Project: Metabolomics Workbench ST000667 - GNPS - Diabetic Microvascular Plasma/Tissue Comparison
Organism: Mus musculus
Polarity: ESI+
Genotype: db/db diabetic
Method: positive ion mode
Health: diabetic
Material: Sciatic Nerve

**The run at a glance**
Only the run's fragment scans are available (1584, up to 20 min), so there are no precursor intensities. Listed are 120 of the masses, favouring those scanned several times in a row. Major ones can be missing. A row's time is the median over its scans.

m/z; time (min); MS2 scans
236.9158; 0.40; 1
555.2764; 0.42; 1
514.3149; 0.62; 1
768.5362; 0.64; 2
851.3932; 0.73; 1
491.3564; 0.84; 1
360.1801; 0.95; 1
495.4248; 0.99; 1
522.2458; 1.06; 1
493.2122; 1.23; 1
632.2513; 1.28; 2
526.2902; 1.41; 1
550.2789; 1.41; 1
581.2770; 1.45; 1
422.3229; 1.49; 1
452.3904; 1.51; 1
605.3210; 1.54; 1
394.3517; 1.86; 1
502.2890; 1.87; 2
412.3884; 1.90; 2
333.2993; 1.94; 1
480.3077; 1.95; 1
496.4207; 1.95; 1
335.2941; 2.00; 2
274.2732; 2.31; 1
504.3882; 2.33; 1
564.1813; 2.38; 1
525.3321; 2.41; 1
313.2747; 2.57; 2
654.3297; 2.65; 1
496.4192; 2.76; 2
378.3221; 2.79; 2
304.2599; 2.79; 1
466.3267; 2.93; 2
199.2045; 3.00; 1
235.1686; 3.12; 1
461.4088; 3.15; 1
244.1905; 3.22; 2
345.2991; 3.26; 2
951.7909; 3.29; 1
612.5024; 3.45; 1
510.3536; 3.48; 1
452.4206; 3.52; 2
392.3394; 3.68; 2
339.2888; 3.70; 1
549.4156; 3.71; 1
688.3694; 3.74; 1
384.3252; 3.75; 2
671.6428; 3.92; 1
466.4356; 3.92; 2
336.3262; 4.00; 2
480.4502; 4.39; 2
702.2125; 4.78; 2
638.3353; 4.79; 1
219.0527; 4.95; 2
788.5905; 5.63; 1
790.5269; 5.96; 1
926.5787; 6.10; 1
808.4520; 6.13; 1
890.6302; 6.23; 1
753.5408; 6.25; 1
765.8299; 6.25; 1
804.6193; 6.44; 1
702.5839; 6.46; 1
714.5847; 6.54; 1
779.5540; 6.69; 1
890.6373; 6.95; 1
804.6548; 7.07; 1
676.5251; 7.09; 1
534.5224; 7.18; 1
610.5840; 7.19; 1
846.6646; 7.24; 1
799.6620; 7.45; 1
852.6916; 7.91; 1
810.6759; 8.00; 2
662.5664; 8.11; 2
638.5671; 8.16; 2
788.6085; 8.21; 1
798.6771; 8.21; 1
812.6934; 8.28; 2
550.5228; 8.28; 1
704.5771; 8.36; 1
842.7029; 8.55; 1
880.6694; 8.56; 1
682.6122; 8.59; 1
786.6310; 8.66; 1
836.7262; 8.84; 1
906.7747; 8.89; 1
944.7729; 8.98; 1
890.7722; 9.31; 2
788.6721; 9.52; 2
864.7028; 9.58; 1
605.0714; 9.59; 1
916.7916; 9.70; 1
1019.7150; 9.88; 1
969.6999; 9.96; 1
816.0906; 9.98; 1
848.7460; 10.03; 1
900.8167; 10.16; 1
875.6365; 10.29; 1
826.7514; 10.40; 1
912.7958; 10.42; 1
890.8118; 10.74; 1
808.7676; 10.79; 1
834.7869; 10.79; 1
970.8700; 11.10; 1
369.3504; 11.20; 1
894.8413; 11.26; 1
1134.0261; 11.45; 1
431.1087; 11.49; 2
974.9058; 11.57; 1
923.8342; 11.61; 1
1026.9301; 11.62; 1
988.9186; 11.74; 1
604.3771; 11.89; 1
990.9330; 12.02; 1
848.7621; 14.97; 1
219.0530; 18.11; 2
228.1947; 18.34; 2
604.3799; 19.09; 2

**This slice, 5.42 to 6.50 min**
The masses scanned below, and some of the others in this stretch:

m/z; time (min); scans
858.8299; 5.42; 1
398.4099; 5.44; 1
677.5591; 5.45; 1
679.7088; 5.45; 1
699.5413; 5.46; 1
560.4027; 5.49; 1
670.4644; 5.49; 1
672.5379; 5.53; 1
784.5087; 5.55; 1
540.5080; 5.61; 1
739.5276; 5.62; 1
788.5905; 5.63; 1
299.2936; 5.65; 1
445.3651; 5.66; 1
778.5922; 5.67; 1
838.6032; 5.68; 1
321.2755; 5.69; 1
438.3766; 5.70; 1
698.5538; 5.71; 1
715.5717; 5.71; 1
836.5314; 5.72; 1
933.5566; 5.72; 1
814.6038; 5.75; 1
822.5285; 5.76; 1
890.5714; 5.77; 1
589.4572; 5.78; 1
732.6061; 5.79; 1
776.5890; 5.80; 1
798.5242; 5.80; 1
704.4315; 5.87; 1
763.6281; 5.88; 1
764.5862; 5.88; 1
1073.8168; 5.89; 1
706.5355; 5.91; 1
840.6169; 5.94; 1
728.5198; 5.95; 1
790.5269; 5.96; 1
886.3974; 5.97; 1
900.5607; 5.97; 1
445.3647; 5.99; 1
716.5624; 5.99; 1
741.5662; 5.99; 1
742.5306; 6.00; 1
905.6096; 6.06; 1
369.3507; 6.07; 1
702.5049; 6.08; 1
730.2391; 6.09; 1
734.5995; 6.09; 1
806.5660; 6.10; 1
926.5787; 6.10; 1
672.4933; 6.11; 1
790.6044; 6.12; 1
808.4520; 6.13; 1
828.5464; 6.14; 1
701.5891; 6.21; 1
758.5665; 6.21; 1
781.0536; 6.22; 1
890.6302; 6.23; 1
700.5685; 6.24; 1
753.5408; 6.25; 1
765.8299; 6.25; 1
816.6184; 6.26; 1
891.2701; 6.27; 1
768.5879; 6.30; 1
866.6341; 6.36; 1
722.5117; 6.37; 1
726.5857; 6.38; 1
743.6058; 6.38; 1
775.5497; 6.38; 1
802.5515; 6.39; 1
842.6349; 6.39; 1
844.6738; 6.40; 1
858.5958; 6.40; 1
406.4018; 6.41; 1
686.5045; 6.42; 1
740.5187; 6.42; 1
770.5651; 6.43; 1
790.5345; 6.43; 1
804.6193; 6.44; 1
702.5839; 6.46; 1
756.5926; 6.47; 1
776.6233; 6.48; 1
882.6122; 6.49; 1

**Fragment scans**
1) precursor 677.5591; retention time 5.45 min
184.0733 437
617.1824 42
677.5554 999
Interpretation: Ion C37H78N2O6P+, likely [M+H]+ of C37H77N2O6P; structure open. Likely class: Sphingolipids.
Peak formulas, by exact mass: 184.0733 = C5H15NO4P+; 677.5554 = C37H78N2O6P+ precursor

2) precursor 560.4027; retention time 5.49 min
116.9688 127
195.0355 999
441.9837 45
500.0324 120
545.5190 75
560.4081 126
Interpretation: Ranked ion formulas (unconfirmed): C30H59NO6P+, score 0.20.

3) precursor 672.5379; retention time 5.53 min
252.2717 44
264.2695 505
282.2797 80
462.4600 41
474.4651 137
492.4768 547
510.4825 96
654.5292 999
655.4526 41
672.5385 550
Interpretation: [M+H]+ of HexCer 18:1;O2/14:0, C38H73NO8 (rule-based lipid annotation).
Peak formulas, by exact mass: 264.2695 = C18H34N+; 282.2797 = C18H36NO+; 474.4651 = C32H60NO+; 492.4768 = C32H62NO2+; 654.5292 = C38H72NO7+; 672.5385 = C38H74NO8+ precursor

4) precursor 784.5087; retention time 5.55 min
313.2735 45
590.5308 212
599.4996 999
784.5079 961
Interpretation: phosphatidylserine; PS 36:4; C42H74NO10P; [M+H]+. Sum composition; the individual chains are not resolved.
Peak formulas, by exact mass: 313.2735 = C19H37O3+; 784.5079 = C42H75NO10P+ precursor

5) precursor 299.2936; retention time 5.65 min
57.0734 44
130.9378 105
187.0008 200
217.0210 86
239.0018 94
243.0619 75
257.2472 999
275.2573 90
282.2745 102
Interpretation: [M+H]+ of C19H38O2; a weak lead is Isopropyl palmitate, CCCCCCCCCCCCCCCC(=O)OC(C)C or something close to it. Likely class: Fatty Acyls.
Peak formulas, by exact mass: 257.2472 = C16H33O2+

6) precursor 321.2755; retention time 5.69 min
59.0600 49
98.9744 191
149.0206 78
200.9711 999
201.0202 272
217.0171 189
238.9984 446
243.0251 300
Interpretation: Comes out with scan 5, and together they fit one molecule, C19H38O2, as [M+H]+ there and [M+Na]+ here. So this ion is probably C19H38NaO2+.

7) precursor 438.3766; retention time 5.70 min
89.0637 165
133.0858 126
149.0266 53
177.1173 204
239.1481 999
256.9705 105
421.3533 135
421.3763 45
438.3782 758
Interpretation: Ion C23H52NO6+, likely [M+NH4]+ of C23H48O6; structure open. Likely class: Organooxygen compounds.
Structure candidates for C23H48O6 [M+NH4]+, most likely first: 2-[2-[2-[2-(2-tridecoxyethoxy)ethoxy]ethoxy]ethoxy]ethanol, CCCCCCCCCCCCCOCCOCCOCCOCCOCCO, p=0.20; CCCCCCCCCCCC(C)OCCOCCOCCOCCOCCO (in silico), p=0.08; CC(C)CC(C)CCCC(C)CCOCCOCCOCCOCCOCCO, p=0.03; other, p=0.69
Peak formulas, by exact mass: 239.1481 = C10H23O6+; 421.3533 = C23H49O6+; 438.3782 = C23H52NO6+ precursor

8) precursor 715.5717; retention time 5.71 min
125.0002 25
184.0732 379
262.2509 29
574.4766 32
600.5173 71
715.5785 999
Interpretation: sphingomyelin; SM 35:2;O2; C40H79N2O6P; [M+H]+.
Peak formulas, by exact mass: 125.0002 = C2H6O4P+; 184.0732 = C5H15NO4P+; 715.5785 = C40H80N2O6P+ precursor

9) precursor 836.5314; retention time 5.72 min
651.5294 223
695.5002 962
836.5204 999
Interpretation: Ion formula probably C44H80NNaO10P+. This ion alone may not settle the call.

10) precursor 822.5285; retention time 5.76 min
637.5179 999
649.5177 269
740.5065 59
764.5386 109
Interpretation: Ion formula probably C45H77NO10P+. A better scan would help confirm this.

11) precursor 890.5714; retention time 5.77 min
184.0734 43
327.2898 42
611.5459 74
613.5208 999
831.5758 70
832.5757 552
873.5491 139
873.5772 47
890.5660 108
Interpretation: Ion formula C46H85NO13P+; adduct and structure open. Likely class: Glycerophospholipids.
Peak formulas, by exact mass: 184.0734 = C5H15NO4P+; 327.2898 = C20H39O3+; 613.5208 = C40H69O4+; 831.5758 = C45H84O11P+; 873.5491 = C46H82O13P+

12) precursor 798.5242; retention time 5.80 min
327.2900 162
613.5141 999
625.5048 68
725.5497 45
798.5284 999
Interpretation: Fragments are those of a phosphatidylserine. Mass fits PS 37:4, C43H76NO10P, as [M+H]+. Sum composition; the individual chains are not resolved.
Peak formulas, by exact mass: 327.2900 = C20H39O3+; 625.5048 = C37H69O7+; 798.5284 = C43H77NO10P+ precursor

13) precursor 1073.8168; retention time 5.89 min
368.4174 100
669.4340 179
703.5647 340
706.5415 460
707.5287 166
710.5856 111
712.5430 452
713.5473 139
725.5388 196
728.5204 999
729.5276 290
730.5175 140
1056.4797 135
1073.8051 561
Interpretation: Ion formula probably C63H114N2O9P+.
Peak formulas, by exact mass: 710.5856 = C42H81NO5P+; 712.5430 = C44H75NO4P+; 728.5204 = C40H75NO8P+; 730.5175 = C43H73NO6P+

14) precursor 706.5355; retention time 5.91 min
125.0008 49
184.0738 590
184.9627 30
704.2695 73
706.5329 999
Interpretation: Lipid: PC 30:0 (C38H76NO8P, [M+H]+).
Peak formulas, by exact mass: 125.0008 = C2H6O4P+; 184.0738 = C5H15NO4P+; 706.5329 = C38H77NO8P+ precursor

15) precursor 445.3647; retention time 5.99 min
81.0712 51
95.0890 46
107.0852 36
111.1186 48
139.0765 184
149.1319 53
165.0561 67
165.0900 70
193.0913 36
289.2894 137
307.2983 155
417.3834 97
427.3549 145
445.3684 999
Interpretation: Ion formula C29H49O3+; adduct and structure open.
Peak formulas, by exact mass: 81.0712 = C6H9+; 107.0852 = C8H11+; 139.0765 = C8H11O2+; 149.1319 = C11H17+; 165.0561 = C9H9O3+; 289.2894 = C21H37+; 307.2983 = C21H39O+; 427.3549 = C29H47O2+; 445.3684 = C29H49O3+ precursor

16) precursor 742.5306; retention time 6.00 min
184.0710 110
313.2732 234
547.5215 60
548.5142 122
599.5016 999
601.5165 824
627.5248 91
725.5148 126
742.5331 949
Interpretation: Ion formula probably C41H77NO8P+. Likely class: Glycerophospholipids.
Peak formulas, by exact mass: 313.2732 = C19H37O3+; 548.5142 = C32H71NO3P+; 599.5016 = C39H67O4+; 601.5165 = C39H69O4+; 725.5148 = C41H74O8P+; 742.5331 = C41H77NO8P+ precursor

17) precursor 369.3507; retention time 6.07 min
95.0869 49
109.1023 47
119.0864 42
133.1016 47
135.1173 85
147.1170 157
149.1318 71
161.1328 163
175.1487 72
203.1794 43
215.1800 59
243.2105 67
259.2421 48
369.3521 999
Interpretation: Ion formula C27H45+; adduct and structure open. Likely class: Steroids and steroid derivatives.
Peak formulas, by exact mass: 95.0869 = C7H11+; 109.1023 = C8H13+; 119.0864 = C9H11+; 133.1016 = C10H13+; 135.1173 = C10H15+; 147.1170 = C11H15+; 149.1318 = C11H17+; 161.1328 = C12H17+; 175.1487 = C13H19+; 203.1794 = C15H23+; 215.1800 = C16H23+; 243.2105 = C18H27+; 259.2421 = C19H31+; 369.3521 = C27H45+ precursor

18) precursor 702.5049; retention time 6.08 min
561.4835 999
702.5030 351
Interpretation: Ion formula probably C38H73NO8P+. Likely class: Glycerophospholipids.

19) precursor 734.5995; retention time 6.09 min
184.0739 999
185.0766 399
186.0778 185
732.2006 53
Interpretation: Level 3: PC O-33:0 | C41H84NO7P | [M+H]+.
Peak formulas, by exact mass: 184.0739 = C5H15NO4P+

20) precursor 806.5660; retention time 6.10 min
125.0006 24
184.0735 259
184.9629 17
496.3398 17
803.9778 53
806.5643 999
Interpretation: Level 3: PC 38:6 | C46H80NO8P | [M+H]+.
Peak formulas, by exact mass: 125.0006 = C2H6O4P+; 184.0735 = C5H15NO4P+; 806.5643 = C46H81NO8P+ precursor

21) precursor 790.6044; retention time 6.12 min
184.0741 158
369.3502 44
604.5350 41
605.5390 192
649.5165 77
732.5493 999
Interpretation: Ion formula probably C47H85NO6P+. This ion alone may not settle the call.
Peak formulas, by exact mass: 184.0741 = C5H15NO4P+; 369.3502 = C27H45+; 732.5493 = C44H77O6P+•

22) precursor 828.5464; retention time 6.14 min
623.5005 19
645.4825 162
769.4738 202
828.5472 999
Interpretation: Comes out with scan 20, and together they fit one molecule, C46H80NO8P, as [M+H]+ there and [M+Na]+ here. That would make the ion C46H80NNaO8P+.
Peak formulas, by exact mass: 769.4738 = C43H71NaO8P+; 828.5472 = C46H80NNaO8P+ precursor

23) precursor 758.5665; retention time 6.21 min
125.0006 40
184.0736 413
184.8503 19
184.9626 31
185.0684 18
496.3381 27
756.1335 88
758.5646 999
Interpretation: PC 34:2, C42H80NO8P, [M+H]+; phosphatidylcholine by its class-specific fragments.
Peak formulas, by exact mass: 125.0006 = C2H6O4P+; 184.0736 = C5H15NO4P+; 496.3381 = C24H51NO7P+; 758.5646 = C42H81NO8P+ precursor

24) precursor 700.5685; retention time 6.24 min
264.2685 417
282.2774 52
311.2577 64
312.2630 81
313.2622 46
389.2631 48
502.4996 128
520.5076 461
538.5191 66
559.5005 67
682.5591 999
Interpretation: The fragments point to hexosylceramide: HexCer 18:1;O2/16:0, C40H77NO8, [M+H]+.
Peak formulas, by exact mass: 264.2685 = C18H34N+; 282.2774 = C18H36NO+; 311.2577 = C19H35O3+; 502.4996 = C34H64NO+; 520.5076 = C34H66NO2+; 538.5191 = C34H68NO3+; 682.5591 = C40H76NO7+

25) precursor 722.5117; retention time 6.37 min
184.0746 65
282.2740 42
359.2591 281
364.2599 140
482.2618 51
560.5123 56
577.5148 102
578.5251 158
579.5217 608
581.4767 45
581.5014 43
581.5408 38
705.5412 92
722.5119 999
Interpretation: Ion formula C41H73NO7P+; adduct and structure open. Likely class: Glycerophospholipids. A better scan would help confirm this.
Peak formulas, by exact mass: 184.0746 = C5H15NO4P+; 359.2591 = C23H35O3+; 364.2599 = C18H39NO4P+; 722.5119 = C41H73NO7P+ precursor

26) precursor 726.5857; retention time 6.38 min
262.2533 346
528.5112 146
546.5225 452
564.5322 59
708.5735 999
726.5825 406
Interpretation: Ion formula C42H80NO8+; adduct and structure open. Likely class: Sphingolipids.
Peak formulas, by exact mass: 262.2533 = C18H32N+; 546.5225 = C36H68NO2+; 564.5322 = C36H70NO3+; 708.5735 = C42H78NO7+; 726.5825 = C42H80NO8+ precursor

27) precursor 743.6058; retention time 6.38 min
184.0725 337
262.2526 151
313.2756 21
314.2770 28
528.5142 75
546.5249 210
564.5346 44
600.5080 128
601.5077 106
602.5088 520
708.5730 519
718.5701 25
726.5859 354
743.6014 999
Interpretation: Probably SM 37:2;O2, C42H83N2O6P, as [M+H]+. A better scan would help confirm this.
Peak formulas, by exact mass: 184.0725 = C5H15NO4P+; 262.2526 = C18H32N+; 528.5142 = C36H66NO+; 546.5249 = C36H68NO2+; 564.5346 = C36H70NO3+; 708.5730 = C42H79NO5P+; 726.5859 = C42H81NO6P+; 743.6014 = C42H84N2O6P+ precursor

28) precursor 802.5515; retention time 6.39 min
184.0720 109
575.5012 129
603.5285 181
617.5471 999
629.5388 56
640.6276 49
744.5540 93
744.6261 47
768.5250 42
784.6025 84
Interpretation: [M+H]+ of PS 37:2, C43H80NO10P (rule-based lipid annotation).
Peak formulas, by exact mass: 575.5012 = C37H67O4+; 744.5540 = C41H79NO8P+

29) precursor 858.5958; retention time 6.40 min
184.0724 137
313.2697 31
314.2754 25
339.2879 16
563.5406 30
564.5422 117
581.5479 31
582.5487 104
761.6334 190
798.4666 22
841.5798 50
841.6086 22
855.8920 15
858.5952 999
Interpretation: Fragments are those of a phosphatidylcholine. Mass fits PC 42:8, C50H84NO8P, as [M+H]+.
Peak formulas, by exact mass: 184.0724 = C5H15NO4P+; 339.2879 = C21H39O3+; 563.5406 = C37H71O3+; 581.5479 = C37H73O4+; 582.5487 = C36H72NO4+; 841.5798 = C50H82O8P+; 858.5952 = C50H85NO8P+ precursor

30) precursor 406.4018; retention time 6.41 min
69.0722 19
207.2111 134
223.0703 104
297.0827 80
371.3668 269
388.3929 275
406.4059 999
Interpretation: Ion formula C27H52NO+; adduct and structure open.
Structure candidates for C27H51NO [M+H]+, most likely first: CC(C)CCCC(C)C1CCC2C3CCC(C)CC(O)C(N)CCC3CCC12C, p=0.16; CCCC(O)C(C)CCC1(C)C(C)C12CCCCC1CC(CC)C(C)C(N)C1C2, p=0.10; 1-[2-(methylamino)-2-adamantyl]hexadecan-2-ol, CCCCCCCCCCCCCCC(O)CC1(NC)C2CC3CC(C2)CC1C3, p=0.07; other, p=0.67
Peak formulas, by exact mass: 207.2111 = C15H27+; 371.3668 = C27H47+; 388.3929 = C27H50N+; 406.4059 = C27H52NO+ precursor

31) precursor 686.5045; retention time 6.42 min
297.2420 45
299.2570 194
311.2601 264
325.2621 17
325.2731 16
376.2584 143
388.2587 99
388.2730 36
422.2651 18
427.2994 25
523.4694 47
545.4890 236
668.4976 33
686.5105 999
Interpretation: Ion C38H73NO7P+, likely [M+H]+ of C38H72NO7P; structure open. Likely class: Glycerophospholipids.
Peak formulas, by exact mass: 297.2420 = C18H33O3+; 299.2570 = C18H35O3+; 311.2601 = C19H35O3+; 325.2731 = C20H37O3+; 422.2651 = C20H41NO6P+; 427.2994 = C24H44O4P+; 523.4694 = C33H63O4+; 668.4976 = C38H71NO6P+; 686.5105 = C38H73NO7P+ precursor

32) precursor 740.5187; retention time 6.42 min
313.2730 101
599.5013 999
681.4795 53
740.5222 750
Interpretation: Lipid: PE 36:4 (C41H74NO8P, [M+H]+).
Peak formulas, by exact mass: 313.2730 = C19H37O3+; 599.5013 = C39H67O4+; 740.5222 = C41H75NO8P+ precursor

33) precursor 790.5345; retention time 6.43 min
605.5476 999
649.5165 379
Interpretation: phosphatidylethanolamine; PE 40:7; C45H76NO8P; [M+H]+.

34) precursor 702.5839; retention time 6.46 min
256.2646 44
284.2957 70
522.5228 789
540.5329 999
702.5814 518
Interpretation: Tentative: HexCer 34:0;O2 (C40H79NO8, [M+H]+). (hexosylceramide).
Peak formulas, by exact mass: 256.2646 = C16H34NO+; 284.2957 = C18H38NO+; 522.5228 = C34H68NO2+; 540.5329 = C34H70NO3+; 702.5814 = C40H80NO8+ precursor

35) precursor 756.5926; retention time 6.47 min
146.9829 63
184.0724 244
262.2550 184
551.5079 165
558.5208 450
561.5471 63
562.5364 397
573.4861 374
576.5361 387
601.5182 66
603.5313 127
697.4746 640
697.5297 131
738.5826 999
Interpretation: Ion formula C43H82NO9+; adduct and structure open. Likely class: Sphingolipids.
Peak formulas, by exact mass: 262.2550 = C18H32N+; 551.5079 = C35H67O4+; 562.5364 = C40H68N+; 576.5361 = C37H70NO3+; 603.5313 = C39H71O4+; 697.5297 = C40H73O9+

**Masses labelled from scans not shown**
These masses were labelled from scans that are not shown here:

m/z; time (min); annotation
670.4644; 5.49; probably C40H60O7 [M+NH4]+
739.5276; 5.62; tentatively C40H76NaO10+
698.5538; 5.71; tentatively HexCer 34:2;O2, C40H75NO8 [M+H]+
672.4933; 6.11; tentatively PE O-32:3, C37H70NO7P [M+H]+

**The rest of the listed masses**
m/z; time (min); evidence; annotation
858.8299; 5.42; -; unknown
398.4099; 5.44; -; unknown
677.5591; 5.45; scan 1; probably C37H77N2O6P [M+H]+
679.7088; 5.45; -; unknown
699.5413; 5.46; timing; probably [M+Na]+ of the molecule that gives 677.5591 (C37H77N2O6P)
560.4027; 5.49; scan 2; unknown
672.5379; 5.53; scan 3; HexCer 18:1;O2/14:0, C38H73NO8 [M+H]+
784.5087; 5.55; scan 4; PS 36:4, C42H74NO10P [M+H]+
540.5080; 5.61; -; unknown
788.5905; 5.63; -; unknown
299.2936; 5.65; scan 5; tentatively Isopropyl palmitate or an isomer, C19H38O2 [M+H]+, usually a lab contaminant
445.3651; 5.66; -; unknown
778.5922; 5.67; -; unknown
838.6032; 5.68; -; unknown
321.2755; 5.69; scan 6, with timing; probably [M+Na]+ of the molecule that gives 299.2936 (tentatively Isopropyl palmitate or an isomer), usually a lab contaminant
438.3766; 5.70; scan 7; probably C23H48O6 [M+NH4]+
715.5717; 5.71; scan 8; SM 35:2;O2, C40H79N2O6P [M+H]+
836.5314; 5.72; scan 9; tentatively C44H80NNaO10P+
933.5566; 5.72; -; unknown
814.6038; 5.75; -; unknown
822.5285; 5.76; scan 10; tentatively C45H77NO10P+
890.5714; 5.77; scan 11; C46H85NO13P+
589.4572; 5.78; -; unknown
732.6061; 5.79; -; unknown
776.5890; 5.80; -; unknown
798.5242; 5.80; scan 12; PS 37:4, C43H76NO10P [M+H]+
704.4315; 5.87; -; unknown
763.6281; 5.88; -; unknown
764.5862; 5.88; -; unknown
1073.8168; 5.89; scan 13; tentatively C63H114N2O9P+
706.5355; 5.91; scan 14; PC 30:0, C38H76NO8P [M+H]+
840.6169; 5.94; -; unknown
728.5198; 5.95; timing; probably [M+Na]+ of the molecule that gives 706.5355 (PC 30:0)
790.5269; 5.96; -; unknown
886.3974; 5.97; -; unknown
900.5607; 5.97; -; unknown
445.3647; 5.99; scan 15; C29H49O3+
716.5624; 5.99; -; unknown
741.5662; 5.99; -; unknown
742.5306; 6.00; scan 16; tentatively C41H77NO8P+
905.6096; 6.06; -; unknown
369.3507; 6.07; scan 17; C27H45+
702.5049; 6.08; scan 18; tentatively C38H73NO8P+
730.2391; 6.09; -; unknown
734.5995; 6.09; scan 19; PC O-33:0, C41H84NO7P [M+H]+
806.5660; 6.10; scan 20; PC 38:6, C46H80NO8P [M+H]+
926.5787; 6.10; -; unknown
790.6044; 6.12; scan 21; tentatively C47H85NO6P+
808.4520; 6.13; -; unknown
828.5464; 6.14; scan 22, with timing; probably [M+Na]+ of the molecule that gives 806.5660 (PC 38:6)
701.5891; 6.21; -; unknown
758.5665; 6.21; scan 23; PC 34:2, C42H80NO8P [M+H]+
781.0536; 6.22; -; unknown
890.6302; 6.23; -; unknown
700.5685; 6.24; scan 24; HexCer 18:1;O2/16:0, C40H77NO8 [M+H]+
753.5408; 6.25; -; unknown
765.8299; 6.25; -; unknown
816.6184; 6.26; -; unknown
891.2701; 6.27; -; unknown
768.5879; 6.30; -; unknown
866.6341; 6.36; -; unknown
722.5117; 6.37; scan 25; probably C41H73NO7P+
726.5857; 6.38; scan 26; C42H80NO8+
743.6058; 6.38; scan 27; likely SM 37:2;O2, C42H83N2O6P [M+H]+
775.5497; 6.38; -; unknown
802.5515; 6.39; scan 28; PS 37:2, C43H80NO10P [M+H]+
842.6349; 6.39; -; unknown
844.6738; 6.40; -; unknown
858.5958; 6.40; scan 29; PC 42:8, C50H84NO8P [M+H]+
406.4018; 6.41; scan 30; C27H52NO+
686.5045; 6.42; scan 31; probably C38H72NO7P [M+H]+
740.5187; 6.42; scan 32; PE 36:4, C41H74NO8P [M+H]+
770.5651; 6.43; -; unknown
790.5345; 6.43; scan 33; PE 40:7, C45H76NO8P [M+H]+
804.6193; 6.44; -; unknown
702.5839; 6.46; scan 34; tentatively HexCer 34:0;O2 or an isomer, C40H79NO8 [M+H]+
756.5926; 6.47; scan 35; C43H82NO9+
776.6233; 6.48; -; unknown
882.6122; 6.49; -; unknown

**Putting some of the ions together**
- At 5.45 min, 2 masses probably come from one molecule, C37H77N2O6P: 677.5591 [M+H]+ and 699.5413 [M+Na]+.
- At 5.65 min, 2 masses probably come from one molecule, tentatively Isopropyl palmitate or an isomer (C19H38O2), usually a lab contaminant: 299.2936 [M+H]+ and 321.2755 [M+Na]+.
- At 5.91 min, 2 masses probably come from one molecule, PC 30:0 (C38H76NO8P): 706.5355 [M+H]+ and 728.5198 [M+Na]+.
- At 6.10 min, 2 masses probably come from one molecule, PC 38:6 (C46H80NO8P): 806.5660 [M+H]+ and 828.5464 [M+Na]+.